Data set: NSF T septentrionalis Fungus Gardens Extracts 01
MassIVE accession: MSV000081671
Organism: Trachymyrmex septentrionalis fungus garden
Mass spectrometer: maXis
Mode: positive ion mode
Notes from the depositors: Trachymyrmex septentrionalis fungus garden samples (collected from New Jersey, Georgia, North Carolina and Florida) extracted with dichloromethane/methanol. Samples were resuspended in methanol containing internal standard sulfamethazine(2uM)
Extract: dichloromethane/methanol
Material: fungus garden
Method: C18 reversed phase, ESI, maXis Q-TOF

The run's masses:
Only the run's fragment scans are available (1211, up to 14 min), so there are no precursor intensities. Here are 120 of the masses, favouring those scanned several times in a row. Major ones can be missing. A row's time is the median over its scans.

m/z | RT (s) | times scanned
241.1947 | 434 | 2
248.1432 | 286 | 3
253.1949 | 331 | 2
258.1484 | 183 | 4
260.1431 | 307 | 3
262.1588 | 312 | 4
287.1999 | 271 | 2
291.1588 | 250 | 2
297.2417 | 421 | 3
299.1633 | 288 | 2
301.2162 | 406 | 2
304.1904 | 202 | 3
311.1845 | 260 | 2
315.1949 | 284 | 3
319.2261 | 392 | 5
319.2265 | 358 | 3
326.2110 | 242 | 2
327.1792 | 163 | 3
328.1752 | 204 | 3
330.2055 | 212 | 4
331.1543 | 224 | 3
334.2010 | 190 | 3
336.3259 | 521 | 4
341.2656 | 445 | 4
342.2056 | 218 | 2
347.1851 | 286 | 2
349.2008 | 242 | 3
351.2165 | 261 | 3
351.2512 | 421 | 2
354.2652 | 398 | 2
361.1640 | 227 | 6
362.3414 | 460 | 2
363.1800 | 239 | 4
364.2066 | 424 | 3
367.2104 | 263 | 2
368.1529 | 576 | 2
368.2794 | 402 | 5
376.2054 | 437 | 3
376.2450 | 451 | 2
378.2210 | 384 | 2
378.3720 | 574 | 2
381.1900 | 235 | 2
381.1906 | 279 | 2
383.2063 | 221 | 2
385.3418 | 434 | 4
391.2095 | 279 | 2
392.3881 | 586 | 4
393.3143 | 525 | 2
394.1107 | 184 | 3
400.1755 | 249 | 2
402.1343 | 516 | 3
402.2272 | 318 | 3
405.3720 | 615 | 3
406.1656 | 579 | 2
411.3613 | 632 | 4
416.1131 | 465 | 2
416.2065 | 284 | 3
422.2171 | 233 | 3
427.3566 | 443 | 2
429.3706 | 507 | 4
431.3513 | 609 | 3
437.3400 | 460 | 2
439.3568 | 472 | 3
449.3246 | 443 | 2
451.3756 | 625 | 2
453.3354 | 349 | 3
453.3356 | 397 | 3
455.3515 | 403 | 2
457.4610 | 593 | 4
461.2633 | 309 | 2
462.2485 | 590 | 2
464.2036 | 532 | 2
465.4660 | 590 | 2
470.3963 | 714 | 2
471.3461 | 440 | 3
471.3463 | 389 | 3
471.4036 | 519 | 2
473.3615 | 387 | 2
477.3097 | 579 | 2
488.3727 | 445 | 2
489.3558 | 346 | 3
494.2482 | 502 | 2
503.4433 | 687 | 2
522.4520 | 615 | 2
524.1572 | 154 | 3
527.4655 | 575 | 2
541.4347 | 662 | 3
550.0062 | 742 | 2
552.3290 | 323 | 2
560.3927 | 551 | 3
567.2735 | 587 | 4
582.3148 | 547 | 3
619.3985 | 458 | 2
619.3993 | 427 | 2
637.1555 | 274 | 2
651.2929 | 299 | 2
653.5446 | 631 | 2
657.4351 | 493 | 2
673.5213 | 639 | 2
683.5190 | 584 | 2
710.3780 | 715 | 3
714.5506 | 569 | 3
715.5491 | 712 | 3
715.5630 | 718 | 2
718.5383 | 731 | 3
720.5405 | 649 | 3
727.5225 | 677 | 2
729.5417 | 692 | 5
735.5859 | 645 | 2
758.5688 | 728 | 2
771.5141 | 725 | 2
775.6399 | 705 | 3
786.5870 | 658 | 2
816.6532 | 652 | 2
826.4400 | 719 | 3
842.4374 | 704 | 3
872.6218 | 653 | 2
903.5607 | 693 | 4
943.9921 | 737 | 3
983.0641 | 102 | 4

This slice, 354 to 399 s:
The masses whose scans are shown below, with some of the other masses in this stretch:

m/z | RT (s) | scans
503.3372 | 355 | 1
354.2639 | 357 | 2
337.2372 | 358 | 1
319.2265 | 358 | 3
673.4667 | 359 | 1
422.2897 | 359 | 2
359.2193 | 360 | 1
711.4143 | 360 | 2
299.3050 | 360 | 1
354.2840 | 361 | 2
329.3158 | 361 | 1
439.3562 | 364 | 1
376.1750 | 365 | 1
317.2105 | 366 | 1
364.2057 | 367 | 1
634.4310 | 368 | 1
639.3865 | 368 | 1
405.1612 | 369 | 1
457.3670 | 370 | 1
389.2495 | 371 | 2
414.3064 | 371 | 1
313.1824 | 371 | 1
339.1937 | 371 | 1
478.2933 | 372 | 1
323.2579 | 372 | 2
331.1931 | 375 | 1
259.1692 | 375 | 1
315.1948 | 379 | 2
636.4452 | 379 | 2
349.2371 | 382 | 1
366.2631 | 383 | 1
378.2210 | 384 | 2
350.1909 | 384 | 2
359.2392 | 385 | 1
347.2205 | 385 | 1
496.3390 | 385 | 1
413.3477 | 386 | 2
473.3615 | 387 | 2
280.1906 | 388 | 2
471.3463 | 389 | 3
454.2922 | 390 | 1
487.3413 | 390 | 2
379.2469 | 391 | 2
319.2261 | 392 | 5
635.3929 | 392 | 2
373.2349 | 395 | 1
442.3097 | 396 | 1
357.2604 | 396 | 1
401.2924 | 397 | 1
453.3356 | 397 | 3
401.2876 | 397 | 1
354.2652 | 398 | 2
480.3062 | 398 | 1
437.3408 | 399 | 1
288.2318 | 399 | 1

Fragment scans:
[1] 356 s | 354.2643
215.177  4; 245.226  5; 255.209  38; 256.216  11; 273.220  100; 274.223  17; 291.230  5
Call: The ion is C20H36NO4+. This scan alone may not settle the call.

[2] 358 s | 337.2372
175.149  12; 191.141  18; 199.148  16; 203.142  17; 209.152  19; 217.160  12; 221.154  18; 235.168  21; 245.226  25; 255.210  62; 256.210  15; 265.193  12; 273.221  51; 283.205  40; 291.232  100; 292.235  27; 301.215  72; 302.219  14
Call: Ion C20H33O4+, likely [M+H]+ of C20H32O4; structure open.
Assigned peaks:
301.215 = C20H29O2+ (2 H2O lost)
291.232 = C19H31O2+ (CH2O2 lost)
283.205 = C20H27O+ (3 H2O lost)
273.221 = C19H29O+ (CH2O2 + H2O lost)
255.210 = C19H27+
245.226 = C18H29+ (C2H4O4 lost)
221.154 = C14H21O2+ (C6H12O2 lost)
209.152 = C13H21O2+ (C7H12O2 lost)

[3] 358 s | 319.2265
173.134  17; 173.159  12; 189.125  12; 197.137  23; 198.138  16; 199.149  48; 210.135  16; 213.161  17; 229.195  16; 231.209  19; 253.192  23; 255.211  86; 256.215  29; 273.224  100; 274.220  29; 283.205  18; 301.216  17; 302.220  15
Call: Comes out with scan 2, and the two masses fit one molecule, C20H32O4, as [M+H]+ there and [M+H-H2O]+ here. That would make the ion C20H31O3+.

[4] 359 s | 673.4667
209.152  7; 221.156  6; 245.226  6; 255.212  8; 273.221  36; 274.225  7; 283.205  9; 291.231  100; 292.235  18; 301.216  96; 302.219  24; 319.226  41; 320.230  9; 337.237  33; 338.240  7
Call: Elutes with scan 2, and the two masses fit one molecule, C20H32O4, as [M+H]+ there and [2M+H]+ here. That would make the ion C40H65O8+.
Assigned peaks:
337.237 = C20H33O4+
319.226 = C20H31O3+
301.216 = C20H29O2+
291.231 = C19H31O2+
283.205 = C20H27O+
273.221 = C19H29O+
245.226 = C18H29+

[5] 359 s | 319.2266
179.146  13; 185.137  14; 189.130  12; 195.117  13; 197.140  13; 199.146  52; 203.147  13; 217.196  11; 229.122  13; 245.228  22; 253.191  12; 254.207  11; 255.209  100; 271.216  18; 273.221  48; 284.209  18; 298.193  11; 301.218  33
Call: Comes out with scan 2, and the two masses fit one molecule, C20H32O4, as [M+H]+ there and [M+H-H2O]+ here. So this ion is probably C20H31O3+.

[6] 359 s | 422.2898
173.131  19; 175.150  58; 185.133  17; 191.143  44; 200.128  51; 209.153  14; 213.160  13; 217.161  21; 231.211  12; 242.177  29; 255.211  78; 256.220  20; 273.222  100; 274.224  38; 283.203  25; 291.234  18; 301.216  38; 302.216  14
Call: The ion is C24H40NO5+.
Assigned peaks:
301.216 = C20H29O2+ (C4H11NO3 lost)
273.222 = C19H29O+ (C5H11NO4 lost)
255.211 = C19H27+ (C5H13NO5 lost)
231.211 = C17H27+ (C7H13NO5 lost)
209.153 = C13H21O2+
200.128 = C10H18NO3+
191.143 = C13H19O+
185.133 = C14H17+

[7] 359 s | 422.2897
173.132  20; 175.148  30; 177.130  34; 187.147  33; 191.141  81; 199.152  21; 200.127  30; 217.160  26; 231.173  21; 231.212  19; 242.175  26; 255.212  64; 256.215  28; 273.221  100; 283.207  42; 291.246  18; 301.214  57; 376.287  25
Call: The ion is C24H40NO5+.

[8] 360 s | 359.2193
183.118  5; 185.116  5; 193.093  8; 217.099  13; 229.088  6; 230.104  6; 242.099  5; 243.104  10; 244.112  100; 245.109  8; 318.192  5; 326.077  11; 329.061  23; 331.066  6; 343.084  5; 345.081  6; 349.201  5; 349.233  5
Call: Appears at about the same time as scan 2, and together they fit one molecule, C20H32O4, as [M+H]+ there and [M+Na]+ here. So this ion is probably C20H32NaO4+.

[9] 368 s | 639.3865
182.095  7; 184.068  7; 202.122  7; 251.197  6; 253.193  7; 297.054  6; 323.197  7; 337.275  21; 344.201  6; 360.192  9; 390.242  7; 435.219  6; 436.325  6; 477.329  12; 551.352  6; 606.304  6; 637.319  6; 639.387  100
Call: Best ion formula, uncertain: C36H56NaO8+. This scan alone may not settle the call.

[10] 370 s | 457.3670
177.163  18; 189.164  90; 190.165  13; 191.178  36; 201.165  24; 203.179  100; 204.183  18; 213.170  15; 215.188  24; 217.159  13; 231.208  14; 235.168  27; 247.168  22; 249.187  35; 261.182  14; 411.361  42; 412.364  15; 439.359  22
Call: The ion is C30H49O3+. Class: Prenol lipids.
Possible structures for C30H48O3 [M+H]+ (probability):
Katonic acid, CC1(C(=O)O)CCC2(C)CCC3(C)C(=CCC4C5(C)CCC(O)C(C)(C)C5CCC43C)C2C1 (6%)
Oleanolic acid, CC1(C)CCC2(C(=O)O)CCC3(C)C(=CCC4C5(C)CCC(O)C(C)(C)C5CCC43C)C2C1 (3%)
Betulinic Acid, C=C(C)C1CCC2(C(=O)O)CCC3(C)C(CCC4C5(C)CCC(O)C(C)(C)C5CCC43C)C12 (3%)
CC1CCC2(OC=O)CCC3(C)C(=CCC4C5(C)CCC(O)C(C)(C)C5CCC43C)C2C1C (3%)
something else (85%)
Assigned peaks:
411.361 = C29H47O+ (CH2O2 lost)
247.168 = C16H23O2+
235.168 = C15H23O2+
217.159 = C15H21O+
203.179 = C15H23+
191.178 = C14H23+
189.164 = C14H21+
177.163 = C13H21+

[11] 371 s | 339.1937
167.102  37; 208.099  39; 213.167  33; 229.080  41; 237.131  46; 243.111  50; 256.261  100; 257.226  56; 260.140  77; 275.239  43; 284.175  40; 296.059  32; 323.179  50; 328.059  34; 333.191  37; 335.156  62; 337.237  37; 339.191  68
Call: Best ion formula, uncertain: C20H28NaO3+. This ion alone may not settle the call. Much of the strong signal is not assigned to this ion.

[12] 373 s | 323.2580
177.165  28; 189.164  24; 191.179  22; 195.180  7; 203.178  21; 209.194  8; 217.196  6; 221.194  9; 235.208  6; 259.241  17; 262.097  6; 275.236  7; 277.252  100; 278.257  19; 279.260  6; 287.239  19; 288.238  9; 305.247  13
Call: Best ion formula, uncertain: C20H35O3+. This scan alone may not settle the call.
Possible structures for C20H34O3 [M+H]+ (probability):
CC(CCO)CCC1(C)C(C)CC=C2C1CCCC2(C)C(=O)O (9%)
CC1=CCC2C(C)(C)CCCC2(C(=O)O)C1CCC(C)CCO (3%)
something else (88%)
Assigned peaks:
305.247 = C20H33O2+ (H2O lost)
277.252 = C19H33O+ (CH2O2 lost)
275.236 = C19H31O+ (CH4O2 lost)
259.241 = C19H31+ (CH2O2 + H2O lost)
191.179 = C14H23+ (C6H12O3 lost)
189.164 = C14H21+ (C6H14O3 lost)

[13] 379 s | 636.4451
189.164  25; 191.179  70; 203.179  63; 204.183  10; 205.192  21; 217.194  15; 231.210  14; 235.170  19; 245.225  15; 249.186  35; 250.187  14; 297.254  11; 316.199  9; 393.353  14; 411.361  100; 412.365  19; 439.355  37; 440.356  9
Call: [M+NH4]+ of C36H58O8: CC1(C)CCC2(C(=O)OC3OC(CO)C(O)C(O)C3O)CCC3(C)C(=CCC4C5(C)CCC(O)C(C)(C)C5CCC43C)C2C1, or an isomer much like it. Class: Prenol lipids.
Assigned peaks:
439.355 = C30H47O2+ (C6H15NO6 lost)
411.361 = C29H47O+
249.186 = C16H25O2+
235.170 = C15H23O2+
231.210 = C17H27+
217.194 = C16H25+
203.179 = C15H23+
191.179 = C14H23+
189.164 = C14H21+

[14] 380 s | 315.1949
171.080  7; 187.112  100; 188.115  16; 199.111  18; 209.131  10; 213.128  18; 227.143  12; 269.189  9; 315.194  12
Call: Putatively 1,4a-dimethyl-9-oxo-7-propan-2-yl-3,4,10,10a-tetrahydro-2H-phenanthrene-1-carboxylic acid (C20H26O3, [M+H]+): CC(C)c1ccc2c(c1)C(=O)CC1C(C)(C(=O)O)CCCC21C. (Prenol lipids).
Assigned peaks:
315.194 = C20H27O3+ (precursor)
269.189 = C19H25O+ (CH2O2 lost)
227.143 = C16H19O+ (C4H8O2 lost)
213.128 = C15H17O+ (C5H10O2 lost)
209.131 = C16H17+ (C4H10O3 lost)
199.111 = C14H15O+ (C6H12O2 lost)
187.112 = C13H15O+ (C7H12O2 lost)
171.080 = C12H11O+ (C8H16O2 lost)

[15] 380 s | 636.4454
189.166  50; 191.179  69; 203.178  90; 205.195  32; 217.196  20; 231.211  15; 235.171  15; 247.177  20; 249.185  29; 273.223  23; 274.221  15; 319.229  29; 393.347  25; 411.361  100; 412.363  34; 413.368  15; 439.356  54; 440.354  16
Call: The ion is C36H62NO8+. Class: Prenol lipids.
Assigned peaks:
440.354 = C29H46NO2+ (C7H16O6 lost)
439.356 = C30H47O2+ (C6H15NO6 lost)
411.361 = C29H47O+
319.229 = C23H29N+•
249.185 = C16H25O2+
231.211 = C17H27+
205.195 = C15H25+
191.179 = C14H23+

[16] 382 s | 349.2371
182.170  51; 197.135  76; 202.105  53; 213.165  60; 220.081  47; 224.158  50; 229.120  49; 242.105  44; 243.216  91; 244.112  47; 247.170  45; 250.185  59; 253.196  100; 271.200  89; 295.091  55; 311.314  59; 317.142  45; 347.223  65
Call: The ion is C21H33O4+. Much of the strong signal is not assigned to this ion.

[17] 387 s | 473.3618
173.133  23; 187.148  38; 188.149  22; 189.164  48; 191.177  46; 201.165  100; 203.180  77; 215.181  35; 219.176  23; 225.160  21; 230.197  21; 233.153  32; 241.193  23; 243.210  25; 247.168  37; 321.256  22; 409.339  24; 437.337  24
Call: Ion C30H49O4+, likely [M+H]+ of C30H48O4; structure open.

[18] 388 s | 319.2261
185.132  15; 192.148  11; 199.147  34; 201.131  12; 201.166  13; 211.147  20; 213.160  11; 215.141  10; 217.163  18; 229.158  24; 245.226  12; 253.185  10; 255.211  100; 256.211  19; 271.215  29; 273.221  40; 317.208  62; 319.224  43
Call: Ion C20H31O3+, likely [M+H]+ of C20H30O3; structure open.
Assigned peaks:
319.224 = C20H31O3+ (precursor)
273.221 = C19H29O+ (CH2O2 lost)
255.211 = C19H27+ (CH2O2 + H2O lost)
245.226 = C18H29+ (C2H2O3 lost)
229.158 = C16H21O+ (C4H10O2 lost)
199.147 = C15H19+ (C5H12O3 lost)
185.132 = C14H17+ (C6H14O3 lost)

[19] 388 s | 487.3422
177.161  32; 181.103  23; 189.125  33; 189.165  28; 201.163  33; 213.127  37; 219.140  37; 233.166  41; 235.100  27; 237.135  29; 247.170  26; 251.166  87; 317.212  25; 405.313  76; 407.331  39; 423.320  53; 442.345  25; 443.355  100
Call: Best ion formula, uncertain: C30H47O5+. Much of the strong signal is not assigned to this ion.

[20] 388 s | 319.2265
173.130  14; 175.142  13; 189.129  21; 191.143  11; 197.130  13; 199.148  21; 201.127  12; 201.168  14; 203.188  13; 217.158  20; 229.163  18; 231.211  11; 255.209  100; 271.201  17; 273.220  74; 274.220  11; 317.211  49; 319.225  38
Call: Ion C20H31O3+, likely [M+H]+ of C20H30O3; structure open.

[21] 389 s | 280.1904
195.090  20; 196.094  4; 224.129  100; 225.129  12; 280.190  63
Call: Best ion formula, uncertain: C16H26NO3+. This scan alone may not settle the call.

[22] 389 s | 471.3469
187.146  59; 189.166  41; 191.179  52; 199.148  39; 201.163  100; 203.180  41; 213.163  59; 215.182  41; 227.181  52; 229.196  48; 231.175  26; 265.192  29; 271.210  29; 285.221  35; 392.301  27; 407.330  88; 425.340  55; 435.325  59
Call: The ion is C30H47O4+.

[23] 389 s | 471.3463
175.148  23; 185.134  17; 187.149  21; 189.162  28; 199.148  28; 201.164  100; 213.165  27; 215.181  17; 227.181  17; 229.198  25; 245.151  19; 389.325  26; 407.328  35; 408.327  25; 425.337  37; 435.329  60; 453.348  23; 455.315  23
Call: The ion is C30H47O4+.

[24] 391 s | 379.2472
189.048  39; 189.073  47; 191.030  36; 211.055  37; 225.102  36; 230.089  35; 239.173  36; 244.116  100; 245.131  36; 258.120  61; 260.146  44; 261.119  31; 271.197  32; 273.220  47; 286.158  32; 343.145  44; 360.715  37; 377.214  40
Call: Best ion formula, uncertain: C22H35O5+. Much of the strong signal is not assigned to this ion.

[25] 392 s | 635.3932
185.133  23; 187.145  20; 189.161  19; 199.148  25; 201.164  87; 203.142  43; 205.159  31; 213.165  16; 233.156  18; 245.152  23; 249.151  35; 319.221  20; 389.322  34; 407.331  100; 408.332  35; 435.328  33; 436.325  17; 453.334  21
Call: Ion C39H55O7+, likely [M+H]+ of C39H54O7; structure open.
Possible structures for C39H54O7 [M+H]+ (probability):
3-O-trans-p-coumaroyltormentic acid, CC1CCC2(C(=O)O)CCC3(C)C(=CCC4C5(C)CC(O)C(OC(=O)C=Cc6ccc(O)cc6)C(C)(C)C5CCC43C)C2C1(C)O (16%)
3-O-Coumaroylarjunolic acid, CC1(C)CCC2(C(=O)O)CCC3(C)C(=CCC4C5(C)CC(O)C(OC(=O)C=Cc6ccc(O)cc6)C(C)(CO)C5CCC43C)C2C1 (6%)
something else (78%)
Assigned peaks:
453.334 = C30H45O3+ (C9H10O4 lost)
407.331 = C29H43O+
205.159 = C14H21O+
203.142 = C14H19O+
201.164 = C15H21+
199.148 = C15H19+
185.133 = C14H17+

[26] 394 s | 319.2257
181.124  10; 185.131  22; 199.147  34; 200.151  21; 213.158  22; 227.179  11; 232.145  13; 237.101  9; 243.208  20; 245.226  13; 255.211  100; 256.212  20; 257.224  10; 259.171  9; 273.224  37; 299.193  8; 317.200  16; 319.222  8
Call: Ion C20H31O3+, likely [M+H]+ of C20H30O3; structure open.
Assigned peaks:
255.211 = C19H27+ (CH2O2 + H2O lost)
245.226 = C18H29+ (C2H2O3 lost)
232.145 = C15H20O2+•
227.179 = C17H23+ (C3H8O3 lost)
199.147 = C15H19+ (C5H12O3 lost)

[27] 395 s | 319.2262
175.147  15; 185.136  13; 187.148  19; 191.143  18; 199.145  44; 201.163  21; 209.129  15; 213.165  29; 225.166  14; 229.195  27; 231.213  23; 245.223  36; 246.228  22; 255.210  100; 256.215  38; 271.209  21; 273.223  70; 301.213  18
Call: The ion is C20H31O3+.

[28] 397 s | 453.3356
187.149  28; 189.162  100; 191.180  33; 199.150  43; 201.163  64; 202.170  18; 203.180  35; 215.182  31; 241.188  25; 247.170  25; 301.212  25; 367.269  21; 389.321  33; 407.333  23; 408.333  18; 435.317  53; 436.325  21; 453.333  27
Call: The ion is C30H45O3+. Much of the strong signal is not assigned to this ion.

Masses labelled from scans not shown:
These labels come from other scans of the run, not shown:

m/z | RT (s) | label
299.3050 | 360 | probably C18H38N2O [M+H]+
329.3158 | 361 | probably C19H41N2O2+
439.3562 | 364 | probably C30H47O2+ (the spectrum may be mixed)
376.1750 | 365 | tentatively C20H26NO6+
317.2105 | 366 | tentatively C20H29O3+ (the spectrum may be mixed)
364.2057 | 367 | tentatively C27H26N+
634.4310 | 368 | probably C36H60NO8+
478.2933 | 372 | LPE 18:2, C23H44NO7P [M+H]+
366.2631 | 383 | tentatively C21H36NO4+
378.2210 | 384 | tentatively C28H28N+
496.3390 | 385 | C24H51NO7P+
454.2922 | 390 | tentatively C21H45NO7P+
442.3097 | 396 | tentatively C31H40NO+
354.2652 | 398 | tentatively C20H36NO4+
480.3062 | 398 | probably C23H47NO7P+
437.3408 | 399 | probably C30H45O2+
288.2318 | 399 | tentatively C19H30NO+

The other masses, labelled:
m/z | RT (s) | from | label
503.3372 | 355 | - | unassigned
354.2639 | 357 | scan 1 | probably C20H36NO4+
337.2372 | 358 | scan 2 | probably C20H32O4 [M+H]+
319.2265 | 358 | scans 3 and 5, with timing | probably [M+H-H2O]+ of the molecule that gives 337.2372 (C20H32O4)
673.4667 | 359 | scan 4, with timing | probably [2M+H]+ of the molecule that gives 337.2372 (C20H32O4)
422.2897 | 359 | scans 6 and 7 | C24H40NO5+
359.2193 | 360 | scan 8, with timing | probably [M+Na]+ of the molecule that gives 337.2372 (C20H32O4)
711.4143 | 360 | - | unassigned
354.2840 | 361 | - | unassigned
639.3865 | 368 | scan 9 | tentatively C36H56NaO8+
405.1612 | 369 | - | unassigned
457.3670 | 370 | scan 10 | C30H49O3+
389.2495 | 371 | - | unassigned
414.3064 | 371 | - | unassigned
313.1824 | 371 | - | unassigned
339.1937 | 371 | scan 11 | tentatively C20H28NaO3+ (the spectrum may be mixed)
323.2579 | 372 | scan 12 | tentatively C20H35O3+
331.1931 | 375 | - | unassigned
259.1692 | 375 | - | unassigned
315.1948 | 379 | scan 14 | putatively 1,4a-dimethyl-9-oxo-7-propan-2-yl-3,4,10,10a-tetrahydro-2H-phenanthrene-1-carboxylic acid, C20H26O3 [M+H]+
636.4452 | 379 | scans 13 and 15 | CC1(C)CCC2(C(=O)OC3OC(CO)C(O)C(O)C3O)CCC3(C)C(=CCC4C5(C)CCC(O)C(C)(C)C5CCC43C)C2C1 or an isomer, C36H58O8 [M+NH4]+
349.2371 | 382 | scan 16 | probably C21H33O4+ (the spectrum may be mixed)
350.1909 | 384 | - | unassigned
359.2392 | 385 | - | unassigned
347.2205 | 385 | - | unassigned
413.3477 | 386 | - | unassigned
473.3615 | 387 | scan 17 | probably C30H48O4 [M+H]+
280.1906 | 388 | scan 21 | tentatively C16H26NO3+
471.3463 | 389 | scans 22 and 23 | probably C30H47O4+
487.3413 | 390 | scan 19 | tentatively C30H47O5+ (the spectrum may be mixed)
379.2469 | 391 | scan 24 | tentatively C22H35O5+ (the spectrum may be mixed)
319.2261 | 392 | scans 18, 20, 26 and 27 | probably C20H30O3 [M+H]+
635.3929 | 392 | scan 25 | probably C39H54O7 [M+H]+
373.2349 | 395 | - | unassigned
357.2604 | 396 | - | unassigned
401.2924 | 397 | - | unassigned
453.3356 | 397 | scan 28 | probably C30H45O3+ (the spectrum may be mixed)
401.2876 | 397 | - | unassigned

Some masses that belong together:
- At 358 s, 4 masses probably come from one molecule, C20H32O4: 337.2372 [M+H]+, 359.2193 [M+Na]+, 319.2265 [M+H-H2O]+ and 673.4667 [2M+H]+.